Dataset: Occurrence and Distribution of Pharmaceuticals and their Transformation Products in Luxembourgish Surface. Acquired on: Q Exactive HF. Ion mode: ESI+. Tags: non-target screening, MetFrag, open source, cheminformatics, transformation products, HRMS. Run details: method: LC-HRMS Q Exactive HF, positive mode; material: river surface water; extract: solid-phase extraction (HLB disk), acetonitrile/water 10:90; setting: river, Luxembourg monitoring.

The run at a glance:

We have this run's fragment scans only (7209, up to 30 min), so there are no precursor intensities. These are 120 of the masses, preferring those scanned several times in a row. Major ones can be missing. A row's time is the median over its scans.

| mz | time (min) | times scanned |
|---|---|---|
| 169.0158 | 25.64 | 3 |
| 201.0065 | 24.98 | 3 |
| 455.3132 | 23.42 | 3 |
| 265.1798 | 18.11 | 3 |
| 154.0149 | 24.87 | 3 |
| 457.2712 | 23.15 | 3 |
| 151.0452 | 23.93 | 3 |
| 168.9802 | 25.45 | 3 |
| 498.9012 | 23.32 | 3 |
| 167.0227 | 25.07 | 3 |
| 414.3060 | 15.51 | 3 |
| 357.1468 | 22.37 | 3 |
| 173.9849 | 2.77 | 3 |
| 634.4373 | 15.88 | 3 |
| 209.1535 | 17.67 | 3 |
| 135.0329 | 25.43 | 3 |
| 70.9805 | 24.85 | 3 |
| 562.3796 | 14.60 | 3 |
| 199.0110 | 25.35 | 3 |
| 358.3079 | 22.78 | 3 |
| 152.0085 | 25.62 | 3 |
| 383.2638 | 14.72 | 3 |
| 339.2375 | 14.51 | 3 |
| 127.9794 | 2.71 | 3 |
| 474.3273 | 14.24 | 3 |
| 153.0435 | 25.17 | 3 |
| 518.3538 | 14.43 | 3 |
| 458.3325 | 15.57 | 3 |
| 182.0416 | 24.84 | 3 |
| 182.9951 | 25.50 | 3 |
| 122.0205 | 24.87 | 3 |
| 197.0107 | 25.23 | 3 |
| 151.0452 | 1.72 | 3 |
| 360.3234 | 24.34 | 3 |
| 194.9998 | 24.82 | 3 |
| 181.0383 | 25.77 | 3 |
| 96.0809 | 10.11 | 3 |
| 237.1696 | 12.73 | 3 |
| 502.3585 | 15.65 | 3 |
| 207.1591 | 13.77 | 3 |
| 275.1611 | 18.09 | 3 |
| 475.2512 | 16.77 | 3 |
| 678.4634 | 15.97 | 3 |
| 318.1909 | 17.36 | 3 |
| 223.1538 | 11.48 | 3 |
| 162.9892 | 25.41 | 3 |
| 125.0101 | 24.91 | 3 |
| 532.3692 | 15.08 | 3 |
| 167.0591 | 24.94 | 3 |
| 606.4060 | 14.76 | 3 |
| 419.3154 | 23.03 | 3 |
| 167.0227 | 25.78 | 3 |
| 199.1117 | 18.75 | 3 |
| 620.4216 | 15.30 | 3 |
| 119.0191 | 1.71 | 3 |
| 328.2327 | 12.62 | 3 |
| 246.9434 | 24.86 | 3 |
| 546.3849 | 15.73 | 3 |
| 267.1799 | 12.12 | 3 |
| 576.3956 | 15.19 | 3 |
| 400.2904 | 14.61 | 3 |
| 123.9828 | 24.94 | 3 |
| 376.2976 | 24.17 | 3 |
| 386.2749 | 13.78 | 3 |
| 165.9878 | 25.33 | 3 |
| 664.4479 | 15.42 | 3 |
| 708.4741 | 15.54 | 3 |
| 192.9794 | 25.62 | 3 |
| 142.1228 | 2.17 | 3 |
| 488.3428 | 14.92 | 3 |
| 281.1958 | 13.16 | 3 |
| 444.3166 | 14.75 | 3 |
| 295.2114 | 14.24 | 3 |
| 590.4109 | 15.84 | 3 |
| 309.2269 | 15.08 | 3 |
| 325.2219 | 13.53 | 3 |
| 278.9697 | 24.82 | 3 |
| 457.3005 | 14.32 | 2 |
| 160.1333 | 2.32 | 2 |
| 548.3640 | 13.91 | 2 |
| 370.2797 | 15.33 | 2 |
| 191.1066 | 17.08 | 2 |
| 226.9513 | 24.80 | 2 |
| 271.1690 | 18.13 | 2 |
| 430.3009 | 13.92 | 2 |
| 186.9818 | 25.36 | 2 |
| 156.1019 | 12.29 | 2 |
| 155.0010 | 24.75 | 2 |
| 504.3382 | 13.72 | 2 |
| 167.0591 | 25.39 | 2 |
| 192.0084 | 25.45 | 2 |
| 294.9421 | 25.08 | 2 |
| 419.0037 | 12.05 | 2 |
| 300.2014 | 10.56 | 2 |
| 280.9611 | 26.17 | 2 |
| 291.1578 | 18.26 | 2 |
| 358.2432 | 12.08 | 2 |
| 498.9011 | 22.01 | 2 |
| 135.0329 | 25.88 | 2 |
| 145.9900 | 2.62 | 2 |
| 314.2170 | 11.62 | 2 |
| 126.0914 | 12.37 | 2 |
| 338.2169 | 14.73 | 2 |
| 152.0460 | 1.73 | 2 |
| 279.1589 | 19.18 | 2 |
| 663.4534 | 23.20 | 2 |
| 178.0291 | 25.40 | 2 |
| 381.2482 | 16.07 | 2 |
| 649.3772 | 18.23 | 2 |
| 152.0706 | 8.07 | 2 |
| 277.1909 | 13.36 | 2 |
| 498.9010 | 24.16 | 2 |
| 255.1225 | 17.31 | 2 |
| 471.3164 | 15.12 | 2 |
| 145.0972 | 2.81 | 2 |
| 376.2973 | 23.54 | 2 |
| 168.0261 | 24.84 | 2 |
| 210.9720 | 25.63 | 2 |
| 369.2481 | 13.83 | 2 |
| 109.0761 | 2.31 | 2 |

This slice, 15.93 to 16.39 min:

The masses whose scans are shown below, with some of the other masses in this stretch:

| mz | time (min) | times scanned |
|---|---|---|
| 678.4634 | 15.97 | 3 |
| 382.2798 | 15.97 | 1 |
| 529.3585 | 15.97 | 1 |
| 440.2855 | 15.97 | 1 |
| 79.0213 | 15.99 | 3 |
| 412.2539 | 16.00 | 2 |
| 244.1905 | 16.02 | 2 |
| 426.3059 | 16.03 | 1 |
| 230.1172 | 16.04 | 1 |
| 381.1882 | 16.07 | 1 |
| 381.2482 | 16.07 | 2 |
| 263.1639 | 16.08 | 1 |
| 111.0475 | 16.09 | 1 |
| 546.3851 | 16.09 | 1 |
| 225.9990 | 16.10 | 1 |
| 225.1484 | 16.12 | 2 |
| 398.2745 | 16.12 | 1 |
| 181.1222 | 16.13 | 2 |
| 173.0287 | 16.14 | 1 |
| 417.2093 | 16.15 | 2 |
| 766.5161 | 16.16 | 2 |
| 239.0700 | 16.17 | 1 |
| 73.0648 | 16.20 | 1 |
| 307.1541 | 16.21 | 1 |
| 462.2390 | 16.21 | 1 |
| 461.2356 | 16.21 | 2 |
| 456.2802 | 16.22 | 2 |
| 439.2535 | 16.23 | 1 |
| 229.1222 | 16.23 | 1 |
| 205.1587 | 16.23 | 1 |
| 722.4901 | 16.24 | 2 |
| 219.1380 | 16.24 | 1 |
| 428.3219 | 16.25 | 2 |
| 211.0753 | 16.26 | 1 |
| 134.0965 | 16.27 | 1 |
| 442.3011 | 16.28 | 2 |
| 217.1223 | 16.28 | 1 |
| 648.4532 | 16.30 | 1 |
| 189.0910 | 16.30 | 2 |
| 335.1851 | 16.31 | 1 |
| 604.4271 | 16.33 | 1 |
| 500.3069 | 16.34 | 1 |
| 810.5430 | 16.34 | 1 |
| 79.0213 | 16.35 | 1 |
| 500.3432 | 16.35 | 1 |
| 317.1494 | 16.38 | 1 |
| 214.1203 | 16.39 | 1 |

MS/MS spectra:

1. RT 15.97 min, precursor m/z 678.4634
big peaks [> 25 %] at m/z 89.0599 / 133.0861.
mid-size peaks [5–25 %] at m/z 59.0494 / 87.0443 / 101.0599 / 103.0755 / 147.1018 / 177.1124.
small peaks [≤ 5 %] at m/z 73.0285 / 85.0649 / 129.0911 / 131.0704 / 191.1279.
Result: C31H68NO14+; most likely C31H64O14 as [M+NH4]+. No structure assigned. Confidence 0.95. Likely class: Organooxygen compounds.
Peaks: 177.1124 C8H17O4+; 147.1018 C7H15O3+; 133.0861 C6H13O3+; 103.0755 C5H11O2+; 101.0599 C5H9O2+; 89.0599 C4H9O2+; 87.0443 C4H7O2+; 59.0494 C3H7O+

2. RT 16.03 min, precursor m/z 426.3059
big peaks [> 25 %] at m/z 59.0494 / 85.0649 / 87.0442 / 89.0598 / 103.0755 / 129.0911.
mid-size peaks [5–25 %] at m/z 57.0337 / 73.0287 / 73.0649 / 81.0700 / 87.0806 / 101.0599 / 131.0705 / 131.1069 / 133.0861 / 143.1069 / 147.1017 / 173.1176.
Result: C20H44NO8+; most likely C20H40O8 as [M+NH4]+. No structure assigned. Confidence 0.96.
Peaks: 173.1176 C9H17O3+; 147.1017 C7H15O3+; 143.1069 C8H15O2+; 133.0861 C6H13O3+; 131.1069 C7H15O2+; 131.0705 C6H11O3+; 129.0911 C7H13O2+; 103.0755 C5H11O2+; 101.0599 C5H9O2+; 89.0598 C4H9O2+; 87.0806 C5H11O+; 87.0442 C4H7O2+; 85.0649 C5H9O+; 81.0700 C6H9+; 73.0649 C4H9O+; 73.0287 C3H5O2+; 59.0494 C3H7O+; 57.0337 C3H5O+

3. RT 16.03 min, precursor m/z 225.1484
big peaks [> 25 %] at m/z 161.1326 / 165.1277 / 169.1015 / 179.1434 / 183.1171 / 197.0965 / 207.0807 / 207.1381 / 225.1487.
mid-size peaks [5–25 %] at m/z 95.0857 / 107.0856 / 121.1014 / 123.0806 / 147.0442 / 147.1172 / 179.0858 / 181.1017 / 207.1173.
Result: C13H21O3+; most likely C13H20O3 as [M+H]+. No structure assigned. Confidence 0.79.
Peaks: 225.1487 C13H21O3+ (precursor); 207.1381 C13H19O2+; 179.1434 C12H19O+; 165.1277 C11H17O+; 161.1326 C12H17+; 147.1172 C11H15+; 123.0806 C8H11O+; 121.1014 C9H13+; 107.0856 C8H11+; 95.0857 C7H11+

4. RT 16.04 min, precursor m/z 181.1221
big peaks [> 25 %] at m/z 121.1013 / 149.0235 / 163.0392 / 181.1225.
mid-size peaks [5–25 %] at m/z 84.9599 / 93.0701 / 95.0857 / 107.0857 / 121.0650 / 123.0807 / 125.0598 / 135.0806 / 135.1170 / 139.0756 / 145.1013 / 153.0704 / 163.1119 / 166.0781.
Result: Composition C11H17O2+; not identified further. Confidence 0.99.
Peaks: 181.1225 C11H17O2+ (precursor); 163.1119 C11H15O+; 145.1013 C11H13+; 139.0756 C8H11O2+; 135.1170 C10H15+; 135.0806 C9H11O+; 125.0598 C7H9O2+; 123.0807 C8H11O+; 121.1013 C9H13+; 121.0650 C8H9O+; 107.0857 C8H11+; 95.0857 C7H11+; 93.0701 C7H9+

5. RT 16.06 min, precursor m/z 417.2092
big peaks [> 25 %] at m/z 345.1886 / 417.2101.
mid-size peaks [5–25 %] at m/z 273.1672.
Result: Ion formula probably C18H34NaO9+. Confidence 0.83.
Peaks: 417.2101 C18H34NaO9+ (precursor); 345.1886 C15H30NaO7+; 273.1672 C12H26NaO5+

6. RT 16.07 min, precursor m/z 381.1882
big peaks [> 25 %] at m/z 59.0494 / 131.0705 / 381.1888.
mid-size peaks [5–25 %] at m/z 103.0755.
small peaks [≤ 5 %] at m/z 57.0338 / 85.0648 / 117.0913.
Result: Ion formula probably C18H30NaO7+. This ion alone may not settle the call. Confidence 0.68.
Peaks: 381.1888 C18H30NaO7+ (precursor); 131.0705 C6H11O3+; 117.0913 C6H13O2+; 103.0755 C5H11O2+; 59.0494 C3H7O+

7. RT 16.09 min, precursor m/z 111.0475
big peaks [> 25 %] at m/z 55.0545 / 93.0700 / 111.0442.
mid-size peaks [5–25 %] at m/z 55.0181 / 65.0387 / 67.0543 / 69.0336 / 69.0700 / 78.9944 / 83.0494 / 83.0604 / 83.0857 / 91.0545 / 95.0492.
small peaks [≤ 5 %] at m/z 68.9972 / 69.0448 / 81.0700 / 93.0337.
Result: No annotation.

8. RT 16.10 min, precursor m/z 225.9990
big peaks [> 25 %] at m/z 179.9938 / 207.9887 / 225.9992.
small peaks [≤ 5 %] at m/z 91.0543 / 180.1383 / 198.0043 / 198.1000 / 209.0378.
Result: Likely 2-(1,3-benzothiazol-2-ylsulfanyl)acetic acid, O=C(O)CSc1nc2ccccc2s1 (C9H7NO2S2, [M+H]+). Confidence 0.79. Likely class: Benzothiazoles.
Peaks: 225.9992 C9H8NO2S2+ (precursor); 207.9887 C9H6NOS2+; 198.0043 C8H8NOS2+; 179.9938 C8H6NS2+
Chance of each structure for C9H7NO2S2 [M+H]+: 0.79 2-(1,3-benzothiazol-2-ylsulfanyl)acetic acid, O=C(O)CSc1nc2ccccc2s1; 0.21 not listed

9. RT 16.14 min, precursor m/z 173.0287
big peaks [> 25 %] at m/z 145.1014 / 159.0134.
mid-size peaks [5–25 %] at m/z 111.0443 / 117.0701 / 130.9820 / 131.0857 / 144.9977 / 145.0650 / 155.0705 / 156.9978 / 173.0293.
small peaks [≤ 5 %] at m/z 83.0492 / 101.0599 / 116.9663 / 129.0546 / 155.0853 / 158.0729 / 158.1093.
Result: By mass alone: 111.0443 C6H7O2+.

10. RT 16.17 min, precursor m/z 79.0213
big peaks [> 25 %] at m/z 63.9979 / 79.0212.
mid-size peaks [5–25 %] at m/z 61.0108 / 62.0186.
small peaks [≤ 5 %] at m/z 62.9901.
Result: Dimethyl sulfoxide, C[S+](C)[O-]; C2H6OS, [M+H]+. No standard was run. Confidence 0.90.
Peaks: 79.0212 C2H7OS+ (precursor); 61.0108 C2H5S+
Chance of each structure for C2H6OS [M+H]+: 0.90 Dimethyl sulfoxide, C[S+](C)[O-]; 0.10 not listed

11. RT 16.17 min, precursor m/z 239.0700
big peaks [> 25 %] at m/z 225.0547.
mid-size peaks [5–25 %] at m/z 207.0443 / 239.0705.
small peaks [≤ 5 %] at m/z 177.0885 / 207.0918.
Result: Composition C15H11O3+; not identified further. Confidence 0.97.
Peaks: 239.0705 C15H11O3+ (precursor); 225.0547 C14H9O3+

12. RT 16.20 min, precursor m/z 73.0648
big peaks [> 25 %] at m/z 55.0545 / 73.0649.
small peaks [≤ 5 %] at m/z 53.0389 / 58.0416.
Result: C4H9O+; most likely C4H8O as [M+H]+. No structure assigned. Confidence 0.95. Likely class: Organooxygen compounds.
Peaks: 73.0649 C4H9O+ (precursor); 55.0545 C4H7+
Chance of each structure for C4H8O [M+H]+: 0.47 Butanone, CCC(C)=O; 0.11 2-methylpropanal, CC(C)C=O; 0.42 not listed

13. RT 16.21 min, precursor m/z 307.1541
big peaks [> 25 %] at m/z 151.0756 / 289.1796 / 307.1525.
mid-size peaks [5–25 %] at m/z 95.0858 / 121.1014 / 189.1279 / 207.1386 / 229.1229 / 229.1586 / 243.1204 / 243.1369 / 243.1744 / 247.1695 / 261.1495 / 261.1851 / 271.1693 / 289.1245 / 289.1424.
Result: Losses from the precursor: CH2O2 to 261.1495. By mass alone: 121.1014 C9H13+, 95.0858 C7H11+.

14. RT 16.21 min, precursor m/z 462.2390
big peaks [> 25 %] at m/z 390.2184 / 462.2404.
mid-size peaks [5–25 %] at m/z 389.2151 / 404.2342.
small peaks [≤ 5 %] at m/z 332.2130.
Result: Ion formula probably C20H38NaO10+. What was isolated is the M+1 isotope of that ion.

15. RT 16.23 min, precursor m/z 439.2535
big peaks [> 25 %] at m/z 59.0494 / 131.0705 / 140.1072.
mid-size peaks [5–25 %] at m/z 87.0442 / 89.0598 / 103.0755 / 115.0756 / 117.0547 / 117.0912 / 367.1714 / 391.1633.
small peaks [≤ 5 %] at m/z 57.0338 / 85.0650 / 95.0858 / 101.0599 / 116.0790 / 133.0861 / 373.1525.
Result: C20H39O10+; most likely C20H38O10 as [M+H]+. No structure assigned. Confidence 0.91. Likely class: Carboxylic acids and derivatives. This ion alone may not settle the call.
Peaks: 133.0861 C6H13O3+; 131.0705 C6H11O3+; 117.0912 C6H13O2+; 117.0547 C5H9O3+; 115.0756 C6H11O2+; 103.0755 C5H11O2+; 101.0599 C5H9O2+; 89.0598 C4H9O2+; 87.0442 C4H7O2+; 59.0494 C3H7O+

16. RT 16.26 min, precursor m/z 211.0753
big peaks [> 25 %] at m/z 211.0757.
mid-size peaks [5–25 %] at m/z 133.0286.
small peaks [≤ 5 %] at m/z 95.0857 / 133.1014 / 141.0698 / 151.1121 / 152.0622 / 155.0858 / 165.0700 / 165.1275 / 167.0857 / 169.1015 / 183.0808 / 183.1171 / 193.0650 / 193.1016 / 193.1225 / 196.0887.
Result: C14H11O2+; most likely C14H10O2 as [M+H]+. No structure assigned. Confidence 0.83.
Peaks: 211.0757 C14H11O2+ (precursor); 193.0650 C14H9O+; 183.0808 C13H11O+; 167.0857 C13H11+; 165.0700 C13H9+; 155.0858 C12H11+; 141.0698 C11H9+; 133.0286 C8H5O2+
Chance of each structure for C14H10O2 [M+H]+: 0.42 3 - Phenylphthalide, O=C1OC(c2ccccc2)c2ccccc21; 0.58 not listed

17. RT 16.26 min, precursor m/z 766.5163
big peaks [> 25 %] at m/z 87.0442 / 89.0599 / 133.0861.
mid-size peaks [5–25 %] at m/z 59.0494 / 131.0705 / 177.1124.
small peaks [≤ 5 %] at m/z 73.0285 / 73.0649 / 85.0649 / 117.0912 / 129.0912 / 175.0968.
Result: C35H76NO16+; most likely C35H72O16 as [M+NH4]+. No structure assigned. Confidence 0.86. Likely class: Organooxygen compounds.
Peaks: 177.1124 C8H17O4+; 133.0861 C6H13O3+; 131.0705 C6H11O3+; 117.0912 C6H13O2+; 89.0599 C4H9O2+; 87.0442 C4H7O2+; 59.0494 C3H7O+

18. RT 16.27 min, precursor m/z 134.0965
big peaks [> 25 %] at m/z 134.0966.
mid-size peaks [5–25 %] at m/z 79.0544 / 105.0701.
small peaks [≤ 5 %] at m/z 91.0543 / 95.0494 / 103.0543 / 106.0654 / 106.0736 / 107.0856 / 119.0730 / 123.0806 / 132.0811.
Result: Composition C9H12N+; not identified further. Confidence 1.00. Likely class: Benzene and substituted derivatives.
Peaks: 134.0966 C9H12N+ (precursor); 107.0856 C8H11+; 106.0654 C7H8N+; 105.0701 C8H9+; 103.0543 C8H7+; 79.0544 C6H7+

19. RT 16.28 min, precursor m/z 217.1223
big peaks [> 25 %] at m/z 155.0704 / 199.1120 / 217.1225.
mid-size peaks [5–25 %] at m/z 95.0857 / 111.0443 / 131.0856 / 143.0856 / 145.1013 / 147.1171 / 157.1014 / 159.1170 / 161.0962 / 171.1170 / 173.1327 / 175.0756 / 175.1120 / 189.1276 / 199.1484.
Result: Composition C14H17O2+; not identified further. Confidence 0.99.
Peaks: 217.1225 C14H17O2+ (precursor); 199.1120 C14H15O+; 189.1276 C13H17O+; 175.1120 C12H15O+; 175.0756 C11H11O2+; 173.1327 C13H17+; 171.1170 C13H15+; 161.0962 C11H13O+; 159.1170 C12H15+; 157.1014 C12H13+; 147.1171 C11H15+; 145.1013 C11H13+; 143.0856 C11H11+; 131.0856 C10H11+; 111.0443 C6H7O2+; 95.0857 C7H11+

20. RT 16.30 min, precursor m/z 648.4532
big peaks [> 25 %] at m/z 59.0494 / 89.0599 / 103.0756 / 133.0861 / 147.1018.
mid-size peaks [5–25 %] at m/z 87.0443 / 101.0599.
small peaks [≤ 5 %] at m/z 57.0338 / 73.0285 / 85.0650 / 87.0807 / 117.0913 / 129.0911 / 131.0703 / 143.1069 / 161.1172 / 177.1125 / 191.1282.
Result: C30H66NO13+; most likely C30H62O13 as [M+NH4]+. No structure assigned. Confidence 0.86. Likely class: Organooxygen compounds.
Peaks: 177.1125 C8H17O4+; 147.1018 C7H15O3+; 133.0861 C6H13O3+; 103.0756 C5H11O2+; 101.0599 C5H9O2+; 89.0599 C4H9O2+; 87.0443 C4H7O2+; 59.0494 C3H7O+

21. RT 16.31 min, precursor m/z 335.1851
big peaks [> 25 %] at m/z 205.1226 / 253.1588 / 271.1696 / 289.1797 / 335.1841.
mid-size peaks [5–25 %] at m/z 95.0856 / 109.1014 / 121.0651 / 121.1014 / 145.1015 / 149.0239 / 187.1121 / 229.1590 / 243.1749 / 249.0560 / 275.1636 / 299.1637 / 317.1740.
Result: Composition C19H27O5+; not identified further. Confidence 0.98.
Peaks: 335.1841 C19H27O5+ (precursor); 317.1740 C19H25O4+; 299.1637 C19H23O3+; 289.1797 C18H25O3+; 275.1636 C17H23O3+; 271.1696 C18H23O2+; 253.1588 C18H21O+; 243.1749 C17H23O+; 229.1590 C16H21O+; 205.1226 C13H17O2+; 187.1121 C13H15O+; 149.0239 C8H5O3+; 145.1015 C11H13+; 121.1014 C9H13+; 121.0651 C8H9O+; 109.1014 C8H13+; 95.0856 C7H11+

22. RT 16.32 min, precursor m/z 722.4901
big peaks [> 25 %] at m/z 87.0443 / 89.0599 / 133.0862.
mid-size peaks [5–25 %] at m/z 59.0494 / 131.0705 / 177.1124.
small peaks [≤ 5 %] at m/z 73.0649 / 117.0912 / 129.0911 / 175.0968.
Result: By mass alone: 133.0862 C6H13O3+, 131.0705 C6H11O3+, 89.0599 C4H9O2+, 87.0443 C4H7O2+, 59.0494 C3H7O+.

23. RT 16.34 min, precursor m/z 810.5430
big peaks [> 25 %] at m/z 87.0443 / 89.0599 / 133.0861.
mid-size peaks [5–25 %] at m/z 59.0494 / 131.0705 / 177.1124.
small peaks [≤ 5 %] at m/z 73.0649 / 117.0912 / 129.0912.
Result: By mass alone: 133.0861 C6H13O3+, 131.0705 C6H11O3+, 89.0599 C4H9O2+, 87.0443 C4H7O2+, 59.0494 C3H7O+.

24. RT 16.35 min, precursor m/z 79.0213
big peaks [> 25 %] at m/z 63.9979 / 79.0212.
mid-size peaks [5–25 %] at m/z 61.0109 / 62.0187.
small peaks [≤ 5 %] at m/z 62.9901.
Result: Dimethyl sulfoxide, C[S+](C)[O-]; C2H6OS, [M+H]+. No standard was run. Confidence 0.90.
Peaks: 79.0212 C2H7OS+ (precursor); 61.0109 C2H5S+
Chance of each structure for C2H6OS [M+H]+: 0.90 Dimethyl sulfoxide, C[S+](C)[O-]; 0.10 not listed

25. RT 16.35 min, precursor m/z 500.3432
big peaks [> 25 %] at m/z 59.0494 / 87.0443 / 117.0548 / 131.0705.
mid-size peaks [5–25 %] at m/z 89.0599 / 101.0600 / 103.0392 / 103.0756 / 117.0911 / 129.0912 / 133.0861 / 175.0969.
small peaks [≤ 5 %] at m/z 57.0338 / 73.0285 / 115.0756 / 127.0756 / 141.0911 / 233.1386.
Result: C23H50NO10+; most likely C23H46O10 as [M+NH4]+. No structure assigned. Confidence 0.81.
Peaks: 175.0969 C8H15O4+; 133.0861 C6H13O3+; 131.0705 C6H11O3+; 129.0912 C7H13O2+; 117.0911 C6H13O2+; 117.0548 C5H9O3+; 103.0756 C5H11O2+; 103.0392 C4H7O3+; 101.0600 C5H9O2+; 89.0599 C4H9O2+; 87.0443 C4H7O2+; 59.0494 C3H7O+
Chance of each structure for C23H46O10 [M+NH4]+: 0.14 CC(O)COC(C)COC(C)COC(C)COC(C)COC(C)COC(C)COCC(=O)O (in silico); 0.04 CC(CO)OCC(C)OCC(C)OCC(C)OCC(C)OCC(C)OCC(C)OCC(=O)O (in silico); 0.82 not listed

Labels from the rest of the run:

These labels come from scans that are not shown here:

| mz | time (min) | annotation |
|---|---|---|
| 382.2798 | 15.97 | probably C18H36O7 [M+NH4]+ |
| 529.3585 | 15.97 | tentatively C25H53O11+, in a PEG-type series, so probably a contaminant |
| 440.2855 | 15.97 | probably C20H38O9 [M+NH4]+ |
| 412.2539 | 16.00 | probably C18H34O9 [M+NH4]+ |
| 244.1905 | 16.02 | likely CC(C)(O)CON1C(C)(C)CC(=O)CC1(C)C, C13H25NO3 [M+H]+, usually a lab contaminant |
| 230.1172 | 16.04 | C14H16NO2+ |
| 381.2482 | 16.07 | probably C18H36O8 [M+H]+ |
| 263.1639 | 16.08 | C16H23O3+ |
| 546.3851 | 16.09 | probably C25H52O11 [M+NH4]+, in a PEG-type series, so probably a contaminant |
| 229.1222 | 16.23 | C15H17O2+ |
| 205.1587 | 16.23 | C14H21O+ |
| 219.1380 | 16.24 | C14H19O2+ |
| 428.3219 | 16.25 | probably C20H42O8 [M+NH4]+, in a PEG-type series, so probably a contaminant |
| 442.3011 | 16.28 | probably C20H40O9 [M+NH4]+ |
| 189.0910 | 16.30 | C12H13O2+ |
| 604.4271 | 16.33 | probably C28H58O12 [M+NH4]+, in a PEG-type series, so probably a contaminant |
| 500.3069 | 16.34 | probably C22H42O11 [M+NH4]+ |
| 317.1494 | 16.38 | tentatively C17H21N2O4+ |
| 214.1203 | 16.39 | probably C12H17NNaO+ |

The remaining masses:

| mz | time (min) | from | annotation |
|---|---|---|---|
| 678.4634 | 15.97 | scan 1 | probably C31H64O14 [M+NH4]+, in a PEG-type series, so probably a contaminant |
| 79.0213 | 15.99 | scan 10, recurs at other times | Dimethyl sulfoxide, C2H6OS [M+H]+, usually a lab contaminant (perhaps background, or a peak's tail) |
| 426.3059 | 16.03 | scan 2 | probably C20H40O8 [M+NH4]+ |
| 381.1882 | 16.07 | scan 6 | tentatively C18H30NaO7+ |
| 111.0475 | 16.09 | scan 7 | not assigned |
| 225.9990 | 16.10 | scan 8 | likely 2-(1,3-benzothiazol-2-ylsulfanyl)acetic acid, C9H7NO2S2 [M+H]+, usually a lab contaminant |
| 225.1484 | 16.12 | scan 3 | probably C13H20O3 [M+H]+ |
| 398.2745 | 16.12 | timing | probably [M+NH4]+ of the molecule that gives 381.2482 (C18H36O8) |
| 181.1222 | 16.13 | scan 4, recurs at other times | C11H17O2+ (perhaps background, or a peak's tail) |
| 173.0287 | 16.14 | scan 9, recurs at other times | not assigned (perhaps background, or a peak's tail) |
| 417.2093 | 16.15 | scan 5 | tentatively C18H34NaO9+ |
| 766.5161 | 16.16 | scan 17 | probably C35H72O16 [M+NH4]+, in a PEG-type series, so probably a contaminant |
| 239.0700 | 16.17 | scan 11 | C15H11O3+ |
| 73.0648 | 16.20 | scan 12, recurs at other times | probably C4H8O [M+H]+ (perhaps background, or a peak's tail) |
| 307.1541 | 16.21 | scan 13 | not assigned |
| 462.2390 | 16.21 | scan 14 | perhaps an isotope peak of C20H38NaO10+ |
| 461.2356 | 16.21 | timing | probably [M+Na]+ of the molecule that gives 439.2535 (C20H38O10) |
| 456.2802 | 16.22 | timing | probably [M+NH4]+ of the molecule that gives 439.2535 (C20H38O10) |
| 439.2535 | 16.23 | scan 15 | probably C20H38O10 [M+H]+ |
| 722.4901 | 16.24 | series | likely a PEG-type polymer or detergent, in a series 44.026 Da apart in neutral mass |
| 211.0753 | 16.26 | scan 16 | probably C14H10O2 [M+H]+ |
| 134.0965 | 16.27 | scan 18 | C9H12N+ |
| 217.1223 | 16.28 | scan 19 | C14H17O2+ |
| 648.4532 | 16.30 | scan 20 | probably C30H62O13 [M+NH4]+, in a PEG-type series, so probably a contaminant |
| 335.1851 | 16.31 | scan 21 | C19H27O5+ |
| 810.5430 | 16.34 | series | likely a PEG-type polymer or detergent, in a series 44.026 Da apart in neutral mass |
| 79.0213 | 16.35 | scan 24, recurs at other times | Dimethyl sulfoxide, C2H6OS [M+H]+, usually a lab contaminant (perhaps background, or a peak's tail) |
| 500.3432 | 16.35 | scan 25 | probably C23H46O10 [M+NH4]+ |

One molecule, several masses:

- At 16.07 min, 2 masses probably come from one molecule, C18H36O8: 381.2482 [M+H]+ and 398.2745 [M+NH4]+.
- At 16.23 min, 3 masses probably come from one molecule, C20H38O10: 439.2535 [M+H]+, 461.2356 [M+Na]+ and 456.2802 [M+NH4]+.